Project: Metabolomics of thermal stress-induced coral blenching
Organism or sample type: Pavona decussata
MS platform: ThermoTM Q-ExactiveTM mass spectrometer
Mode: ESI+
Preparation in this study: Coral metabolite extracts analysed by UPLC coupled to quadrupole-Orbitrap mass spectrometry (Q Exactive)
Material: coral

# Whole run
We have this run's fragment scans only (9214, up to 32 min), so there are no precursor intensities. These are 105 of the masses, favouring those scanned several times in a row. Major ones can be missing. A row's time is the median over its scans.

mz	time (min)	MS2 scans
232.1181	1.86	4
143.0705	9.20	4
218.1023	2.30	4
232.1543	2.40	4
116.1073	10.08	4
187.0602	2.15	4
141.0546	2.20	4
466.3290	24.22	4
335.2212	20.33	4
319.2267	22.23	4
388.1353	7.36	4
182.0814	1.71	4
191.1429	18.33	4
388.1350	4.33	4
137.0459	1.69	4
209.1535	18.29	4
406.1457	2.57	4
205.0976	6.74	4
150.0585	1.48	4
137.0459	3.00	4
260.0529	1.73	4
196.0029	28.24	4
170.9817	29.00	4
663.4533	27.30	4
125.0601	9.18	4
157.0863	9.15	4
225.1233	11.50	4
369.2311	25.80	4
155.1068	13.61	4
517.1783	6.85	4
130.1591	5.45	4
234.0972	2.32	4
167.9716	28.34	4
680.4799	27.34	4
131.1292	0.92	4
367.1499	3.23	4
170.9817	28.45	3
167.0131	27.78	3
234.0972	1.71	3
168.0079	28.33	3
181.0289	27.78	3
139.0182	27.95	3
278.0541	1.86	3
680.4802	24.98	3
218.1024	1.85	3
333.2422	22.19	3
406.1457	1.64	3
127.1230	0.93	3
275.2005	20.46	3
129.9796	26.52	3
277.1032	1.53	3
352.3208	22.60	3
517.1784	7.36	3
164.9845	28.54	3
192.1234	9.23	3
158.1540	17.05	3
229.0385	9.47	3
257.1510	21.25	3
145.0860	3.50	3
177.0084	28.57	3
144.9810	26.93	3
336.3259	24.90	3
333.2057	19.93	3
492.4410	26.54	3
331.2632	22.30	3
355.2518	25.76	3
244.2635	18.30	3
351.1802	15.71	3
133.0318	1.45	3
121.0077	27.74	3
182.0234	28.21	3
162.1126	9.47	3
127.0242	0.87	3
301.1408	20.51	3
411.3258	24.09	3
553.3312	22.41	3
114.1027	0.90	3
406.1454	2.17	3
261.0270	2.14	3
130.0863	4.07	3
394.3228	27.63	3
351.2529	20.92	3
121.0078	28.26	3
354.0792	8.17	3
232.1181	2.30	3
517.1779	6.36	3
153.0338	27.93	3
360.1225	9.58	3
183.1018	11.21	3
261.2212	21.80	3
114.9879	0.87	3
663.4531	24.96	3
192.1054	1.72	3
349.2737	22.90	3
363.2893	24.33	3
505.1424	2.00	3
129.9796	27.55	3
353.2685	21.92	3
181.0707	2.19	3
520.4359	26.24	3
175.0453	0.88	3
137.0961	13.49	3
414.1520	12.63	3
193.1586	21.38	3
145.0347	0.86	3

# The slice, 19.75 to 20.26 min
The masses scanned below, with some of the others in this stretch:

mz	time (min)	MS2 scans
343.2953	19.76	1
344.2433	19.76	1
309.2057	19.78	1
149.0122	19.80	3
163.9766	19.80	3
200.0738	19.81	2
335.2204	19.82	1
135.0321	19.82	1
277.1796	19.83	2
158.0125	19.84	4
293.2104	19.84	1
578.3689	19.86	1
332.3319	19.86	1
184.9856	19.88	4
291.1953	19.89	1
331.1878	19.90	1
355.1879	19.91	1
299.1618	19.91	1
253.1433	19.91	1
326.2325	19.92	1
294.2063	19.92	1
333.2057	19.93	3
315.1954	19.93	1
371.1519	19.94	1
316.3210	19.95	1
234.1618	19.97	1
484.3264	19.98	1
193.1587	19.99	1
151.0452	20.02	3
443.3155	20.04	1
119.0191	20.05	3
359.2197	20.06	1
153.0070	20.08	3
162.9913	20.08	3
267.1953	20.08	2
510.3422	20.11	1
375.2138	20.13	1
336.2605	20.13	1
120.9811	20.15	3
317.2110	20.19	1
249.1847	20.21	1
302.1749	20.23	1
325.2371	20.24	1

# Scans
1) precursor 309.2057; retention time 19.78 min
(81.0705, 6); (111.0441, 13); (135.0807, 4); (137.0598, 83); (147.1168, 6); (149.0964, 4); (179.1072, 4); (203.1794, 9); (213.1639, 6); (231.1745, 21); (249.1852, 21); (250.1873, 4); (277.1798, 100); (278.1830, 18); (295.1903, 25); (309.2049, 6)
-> Ion C18H29O4+, likely [M+H]+ of C18H28O4; structure open. Estimated probability 0.79.
Assigned peaks:
- 81.0705 = C6H9+
- 111.0441 = C6H7O2+ (C12H22O2 lost)
- 135.0807 = C9H11O+ (C9H18O3 lost)
- 137.0598 = C8H9O2+ (C10H20O2 lost)
- 147.1168 = C11H15+ (C7H14O4 lost)
- 149.0964 = C10H13O+ (C8H16O3 lost)
- 179.1072 = C11H15O2+ (C7H14O2 lost)
- 203.1794 = C15H23+ (C3H6O4 lost)
- 213.1639 = C16H21+
- 231.1745 = C16H23O+ (C2H6O3 lost)
- 249.1852 = C16H25O2+ (C2H4O2 lost)
- 277.1798 = C17H25O3+ (CH4O lost)
- 295.1903 = C17H27O4+ (CH2 lost)
- 309.2049 = C18H29O4+ precursor

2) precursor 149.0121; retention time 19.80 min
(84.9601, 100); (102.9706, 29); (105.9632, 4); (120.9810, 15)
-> Probably not a sample metabolite as such: calcium adduct ion, CaC3H9O4+. Estimated probability 0.72.

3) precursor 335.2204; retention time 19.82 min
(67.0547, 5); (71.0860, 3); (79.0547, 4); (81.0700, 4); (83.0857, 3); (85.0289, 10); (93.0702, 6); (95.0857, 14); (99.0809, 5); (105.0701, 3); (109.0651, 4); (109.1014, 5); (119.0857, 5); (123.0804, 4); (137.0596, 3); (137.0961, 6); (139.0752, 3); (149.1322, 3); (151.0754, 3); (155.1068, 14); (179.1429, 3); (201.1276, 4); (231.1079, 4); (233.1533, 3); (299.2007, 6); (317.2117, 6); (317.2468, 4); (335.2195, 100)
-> Precursor loses H2O to 317.2117, 2 H2O to 299.2007. Candidate ion formulas, none certain: C20H31O4+ 0.84. If C20H31O4+: fragment formulas: 317.2117 C20H29O3+, 299.2007 C20H27O2+, 233.1533 C15H21O2+, 201.1276 C14H17O+, 179.1429 C12H19O+, 155.1068 C9H15O2+, 151.0754 C9H11O2+, 149.1322 C11H17+, 139.0752 C8H11O2+, 137.0961 C9H13O+, 137.0596 C8H9O2+, 123.0804 C8H11O+, 119.0857 C9H11+, 109.1014 C8H13+, 109.0651 C7H9O+, 105.0701 C8H9+, 99.0809 C6H11O+, 95.0857 C7H11+, 93.0702 C7H9+, 85.0289 C4H5O2+, 83.0857 C6H11+, 81.0700 C6H9+, 79.0547 C6H7+, 71.0860 C5H11+, 67.0547 C5H7+. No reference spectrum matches.

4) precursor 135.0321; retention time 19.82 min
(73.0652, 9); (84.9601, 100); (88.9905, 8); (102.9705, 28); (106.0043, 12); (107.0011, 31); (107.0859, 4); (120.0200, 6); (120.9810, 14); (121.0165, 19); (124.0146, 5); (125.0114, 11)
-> Probably not a sample metabolite as such: magnesium adduct ion, MgC3H11O2S+. Estimated probability 0.85.

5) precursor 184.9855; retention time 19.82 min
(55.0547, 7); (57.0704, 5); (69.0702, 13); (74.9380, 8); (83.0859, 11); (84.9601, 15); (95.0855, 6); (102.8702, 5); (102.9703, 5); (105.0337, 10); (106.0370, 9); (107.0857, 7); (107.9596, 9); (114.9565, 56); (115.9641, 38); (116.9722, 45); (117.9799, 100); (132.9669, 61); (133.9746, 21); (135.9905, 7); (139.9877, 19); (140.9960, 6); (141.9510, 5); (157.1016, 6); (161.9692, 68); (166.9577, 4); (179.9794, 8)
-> Reads as inorganic or metal-containing ion. Estimated probability 0.80.

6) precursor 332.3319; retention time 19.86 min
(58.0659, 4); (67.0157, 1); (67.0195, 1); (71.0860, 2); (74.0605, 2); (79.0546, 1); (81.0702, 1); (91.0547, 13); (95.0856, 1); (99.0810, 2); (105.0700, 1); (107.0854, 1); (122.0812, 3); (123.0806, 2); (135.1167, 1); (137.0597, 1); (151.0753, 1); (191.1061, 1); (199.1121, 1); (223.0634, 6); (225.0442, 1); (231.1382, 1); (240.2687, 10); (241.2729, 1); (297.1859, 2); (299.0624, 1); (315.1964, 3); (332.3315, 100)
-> [M]+ of C23H42N; a weak lead is Benzyl-dimethyl-tetradecylammonium, CCCCCCCCCCCCCC[N+](C)(C)Cc1ccccc1 or something close to it. Estimated probability 0.56. Likely class: Benzene and substituted derivatives.
Assigned peaks:
- 58.0659 = C3H8N+
- 71.0860 = C5H11+
- 79.0546 = C6H7+
- 81.0702 = C6H9+
- 91.0547 = C7H7+
- 95.0856 = C7H11+
- 105.0700 = C8H9+
- 107.0854 = C8H11+
- 135.1167 = C10H15+ (C13H27N lost)
- 240.2687 = C16H34N+ (C7H8 lost)
- 332.3315 = C23H42N+ precursor

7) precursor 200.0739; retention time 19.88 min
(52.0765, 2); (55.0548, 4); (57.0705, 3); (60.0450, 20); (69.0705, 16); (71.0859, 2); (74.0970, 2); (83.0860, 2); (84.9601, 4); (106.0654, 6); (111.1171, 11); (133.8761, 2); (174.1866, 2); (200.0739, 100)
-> By mass alone: 106.0654 C7H8N+, 83.0860 C6H11+, 74.0970 C4H12N+, 71.0859 C5H11+, 69.0705 C5H9+, 60.0450 C2H6NO+, 57.0705 C4H9+, 55.0548 C4H7+. Formula: undetermined. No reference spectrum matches.

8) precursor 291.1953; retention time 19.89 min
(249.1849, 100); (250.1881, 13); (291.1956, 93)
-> Precursor loses C2H2O to 249.1849. Candidate ion formulas, none certain: C18H27O3+ 0.78. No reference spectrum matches.

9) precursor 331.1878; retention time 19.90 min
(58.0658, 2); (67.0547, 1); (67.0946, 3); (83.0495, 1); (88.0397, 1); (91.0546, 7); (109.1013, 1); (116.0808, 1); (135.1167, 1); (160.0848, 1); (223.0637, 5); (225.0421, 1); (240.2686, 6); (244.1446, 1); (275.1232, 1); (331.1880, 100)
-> Tentative composition C18H28NaO4+. This ion alone may not settle the call.

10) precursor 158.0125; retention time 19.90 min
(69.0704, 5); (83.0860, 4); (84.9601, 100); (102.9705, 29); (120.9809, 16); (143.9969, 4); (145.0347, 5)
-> Probably not a sample metabolite as such: calcium adduct ion, CaC4H8NO3+. Estimated probability 0.67.

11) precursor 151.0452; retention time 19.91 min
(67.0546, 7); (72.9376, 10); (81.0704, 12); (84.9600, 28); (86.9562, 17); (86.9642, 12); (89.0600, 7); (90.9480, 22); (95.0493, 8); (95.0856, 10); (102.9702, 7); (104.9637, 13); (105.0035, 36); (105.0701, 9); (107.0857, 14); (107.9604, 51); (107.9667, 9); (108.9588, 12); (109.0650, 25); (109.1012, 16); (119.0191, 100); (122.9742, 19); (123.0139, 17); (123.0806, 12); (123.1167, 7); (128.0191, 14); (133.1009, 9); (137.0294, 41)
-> Precursor loses C2H4 to 123.0139, CH4O to 119.0191, C2H6O to 105.0035. By mass alone: 105.0701 C8H9+. Formula: undetermined. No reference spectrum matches.

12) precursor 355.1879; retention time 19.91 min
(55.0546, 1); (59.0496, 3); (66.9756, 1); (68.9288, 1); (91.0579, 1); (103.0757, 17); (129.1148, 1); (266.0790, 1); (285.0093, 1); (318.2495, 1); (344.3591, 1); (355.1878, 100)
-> Tentative composition C20H28NaO4+. Estimated probability 0.51.
Assigned peaks:
- 55.0546 = C4H7+
- 59.0496 = C3H7O+
- 103.0757 = C5H11O2+
- 355.1878 = C20H28NaO4+ precursor

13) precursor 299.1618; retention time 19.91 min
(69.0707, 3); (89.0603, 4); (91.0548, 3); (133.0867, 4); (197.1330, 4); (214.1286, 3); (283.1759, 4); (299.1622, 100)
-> Ion C17H24NaO3+, likely [M+Na]+ of C17H24O3; structure open. Estimated probability 0.70.
Assigned peaks:
- 69.0707 = C5H9+
- 91.0548 = C7H7+
- 197.1330 = C15H17+
- 299.1622 = C17H24NaO3+ precursor

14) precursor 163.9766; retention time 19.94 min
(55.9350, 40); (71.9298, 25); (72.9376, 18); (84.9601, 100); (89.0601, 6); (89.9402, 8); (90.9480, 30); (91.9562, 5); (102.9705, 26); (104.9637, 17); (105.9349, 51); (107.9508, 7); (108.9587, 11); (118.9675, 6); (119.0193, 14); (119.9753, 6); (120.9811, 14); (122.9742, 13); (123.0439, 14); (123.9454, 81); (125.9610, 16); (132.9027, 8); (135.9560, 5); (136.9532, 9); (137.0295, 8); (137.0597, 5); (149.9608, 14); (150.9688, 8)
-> Reads as inorganic or metal-containing ion. Estimated probability 0.80.

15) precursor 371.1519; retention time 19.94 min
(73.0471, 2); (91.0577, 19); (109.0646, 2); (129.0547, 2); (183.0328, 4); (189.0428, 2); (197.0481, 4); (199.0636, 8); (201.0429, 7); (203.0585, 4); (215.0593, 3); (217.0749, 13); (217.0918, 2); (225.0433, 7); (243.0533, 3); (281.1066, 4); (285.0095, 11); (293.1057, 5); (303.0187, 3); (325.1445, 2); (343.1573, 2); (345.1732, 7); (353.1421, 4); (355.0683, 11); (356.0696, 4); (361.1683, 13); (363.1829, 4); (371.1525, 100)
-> Precursor loses H2O to 353.1421, CO to 343.1573, C6H6 to 293.1057. By mass alone: 129.0547 C6H9O3+. Formula: undetermined. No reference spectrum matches.

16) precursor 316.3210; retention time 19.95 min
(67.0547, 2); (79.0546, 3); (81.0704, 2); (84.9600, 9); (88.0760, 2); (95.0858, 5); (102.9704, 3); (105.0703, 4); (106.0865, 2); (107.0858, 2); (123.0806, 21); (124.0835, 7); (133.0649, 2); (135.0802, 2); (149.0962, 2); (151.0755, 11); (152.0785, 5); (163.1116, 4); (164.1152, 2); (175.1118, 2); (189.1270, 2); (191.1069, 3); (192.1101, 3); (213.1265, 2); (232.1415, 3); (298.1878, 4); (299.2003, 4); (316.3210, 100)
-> Tentative composition C19H42NO2+.

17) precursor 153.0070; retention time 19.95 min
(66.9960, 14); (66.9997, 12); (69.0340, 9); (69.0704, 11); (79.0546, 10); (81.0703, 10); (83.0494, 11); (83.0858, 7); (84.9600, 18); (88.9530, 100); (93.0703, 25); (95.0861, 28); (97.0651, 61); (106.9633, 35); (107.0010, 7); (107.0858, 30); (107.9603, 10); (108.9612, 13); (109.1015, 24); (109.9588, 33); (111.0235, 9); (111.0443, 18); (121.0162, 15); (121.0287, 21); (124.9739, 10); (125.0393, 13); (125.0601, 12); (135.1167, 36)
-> Formula: undetermined. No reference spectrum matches.

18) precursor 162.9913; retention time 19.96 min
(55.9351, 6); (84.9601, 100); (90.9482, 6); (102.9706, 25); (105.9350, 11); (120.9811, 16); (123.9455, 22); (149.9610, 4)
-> Reads as inorganic or metal-containing ion. Estimated probability 0.80.

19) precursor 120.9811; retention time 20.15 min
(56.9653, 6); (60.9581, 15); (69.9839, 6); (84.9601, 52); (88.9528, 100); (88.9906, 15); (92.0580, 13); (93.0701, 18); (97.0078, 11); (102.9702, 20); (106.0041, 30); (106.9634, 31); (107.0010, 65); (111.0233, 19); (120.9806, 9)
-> Precursor loses H2O to 102.9702, 2 H2O to 84.9601. Formula: undetermined. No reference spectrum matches.

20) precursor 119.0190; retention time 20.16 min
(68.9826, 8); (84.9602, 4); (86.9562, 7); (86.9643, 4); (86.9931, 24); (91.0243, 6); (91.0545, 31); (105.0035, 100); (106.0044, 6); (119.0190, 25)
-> Probably not a sample metabolite as such: magnesium adduct ion, MgC2H7O4+. Estimated probability 0.97.

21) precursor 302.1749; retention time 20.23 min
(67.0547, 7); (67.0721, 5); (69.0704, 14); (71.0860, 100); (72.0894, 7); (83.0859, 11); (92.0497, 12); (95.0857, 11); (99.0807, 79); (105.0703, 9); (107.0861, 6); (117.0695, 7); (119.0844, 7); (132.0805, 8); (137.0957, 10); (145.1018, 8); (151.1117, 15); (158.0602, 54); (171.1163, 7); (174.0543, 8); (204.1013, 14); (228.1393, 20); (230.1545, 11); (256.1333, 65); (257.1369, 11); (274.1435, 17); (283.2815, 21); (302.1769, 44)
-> Ion C18H24NO3+, likely [M+H]+ of C18H23NO3; structure open. Estimated probability 0.87.
Assigned peaks:
- 67.0547 = C5H7+
- 69.0704 = C5H9+
- 71.0860 = C5H11+
- 83.0859 = C6H11+
- 92.0497 = C6H6N+
- 95.0857 = C7H11+
- 99.0807 = C6H11O+
- 105.0703 = C8H9+ (C10H15NO3 lost)
- 107.0861 = C8H11+ (C10H13NO3 lost)
- 117.0695 = C9H9+ (C9H15NO3 lost)
- 132.0805 = C9H10N+ (C9H14O3 lost)
- 137.0957 = C9H13O+ (C9H11NO2 lost)
- 145.1018 = C11H13+ (C7H11NO3 lost)
- 151.1117 = C10H15O+ (C8H9NO2 lost)
- 158.0602 = C10H8NO+ (C8H16O2 lost)
- 171.1163 = C13H15+ (C5H9NO3 lost)
- 228.1393 = C15H18NO+ (C3H6O2 lost)
- 230.1545 = C15H20NO+ (C3H4O2 lost)
- 256.1333 = C16H18NO2+ (C2H6O lost)
- 274.1435 = C16H20NO3+ (C2H4 lost)
- 302.1769 = C18H24NO3+ precursor

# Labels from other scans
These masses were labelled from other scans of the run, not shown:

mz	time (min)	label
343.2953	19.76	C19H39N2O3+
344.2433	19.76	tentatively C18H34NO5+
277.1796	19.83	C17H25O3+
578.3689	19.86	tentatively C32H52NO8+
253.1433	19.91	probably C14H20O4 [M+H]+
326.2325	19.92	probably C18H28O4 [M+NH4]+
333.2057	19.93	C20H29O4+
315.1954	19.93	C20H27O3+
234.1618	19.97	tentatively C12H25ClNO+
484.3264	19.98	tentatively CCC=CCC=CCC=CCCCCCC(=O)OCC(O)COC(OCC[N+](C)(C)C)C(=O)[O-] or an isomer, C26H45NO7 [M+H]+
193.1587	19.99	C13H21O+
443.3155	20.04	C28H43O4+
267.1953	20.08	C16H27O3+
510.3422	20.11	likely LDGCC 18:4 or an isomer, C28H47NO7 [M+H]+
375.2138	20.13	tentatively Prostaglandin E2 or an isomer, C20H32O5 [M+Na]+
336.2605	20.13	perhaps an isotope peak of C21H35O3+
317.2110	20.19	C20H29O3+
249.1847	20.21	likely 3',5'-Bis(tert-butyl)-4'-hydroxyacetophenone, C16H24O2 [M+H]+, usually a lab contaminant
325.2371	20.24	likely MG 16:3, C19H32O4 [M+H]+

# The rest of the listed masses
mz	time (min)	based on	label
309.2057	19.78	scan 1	probably C18H28O4 [M+H]+
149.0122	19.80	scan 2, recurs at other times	probably a calcium adduct ion (perhaps background, or a peak's tail)
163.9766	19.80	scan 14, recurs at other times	probably an inorganic or metal-containing ion (perhaps background, or a peak's tail)
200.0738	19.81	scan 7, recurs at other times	no label (perhaps background, or a peak's tail)
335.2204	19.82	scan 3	no label
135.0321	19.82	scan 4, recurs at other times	probably a magnesium adduct ion (perhaps background, or a peak's tail)
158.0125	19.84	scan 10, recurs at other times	probably a calcium adduct ion (perhaps background, or a peak's tail)
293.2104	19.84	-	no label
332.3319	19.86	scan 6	tentatively Benzyl-dimethyl-tetradecylammonium or an isomer, C23H42N [M]+, usually a lab contaminant
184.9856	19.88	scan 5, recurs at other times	probably an inorganic or metal-containing ion (perhaps background, or a peak's tail)
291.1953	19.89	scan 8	no label
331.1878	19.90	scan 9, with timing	probably [M+Na]+ of the molecule that gives 326.2325 (C18H28O4)
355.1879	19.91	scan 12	tentatively C20H28NaO4+
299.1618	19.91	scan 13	probably C17H24O3 [M+Na]+
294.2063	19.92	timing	probably [M+NH4]+ of the molecule that gives 299.1618 (C17H24O3)
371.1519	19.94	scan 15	no label
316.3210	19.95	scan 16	tentatively C19H42NO2+
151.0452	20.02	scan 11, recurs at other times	no label (perhaps background, or a peak's tail)
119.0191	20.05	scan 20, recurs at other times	probably a magnesium adduct ion (perhaps background, or a peak's tail)
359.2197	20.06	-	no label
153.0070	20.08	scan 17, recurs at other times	no label (perhaps background, or a peak's tail)
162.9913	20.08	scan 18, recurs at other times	probably an inorganic or metal-containing ion (perhaps background, or a peak's tail)
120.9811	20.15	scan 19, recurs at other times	no label (perhaps background, or a peak's tail)
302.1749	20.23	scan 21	probably C18H23NO3 [M+H]+

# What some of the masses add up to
- At 19.91 min, 2 masses probably come from one molecule, C17H24O3: 299.1618 [M+Na]+ and 294.2063 [M+NH4]+.
- At 19.92 min, 2 masses probably come from one molecule, C18H28O4: 326.2325 [M+NH4]+ and 331.1878 [M+Na]+.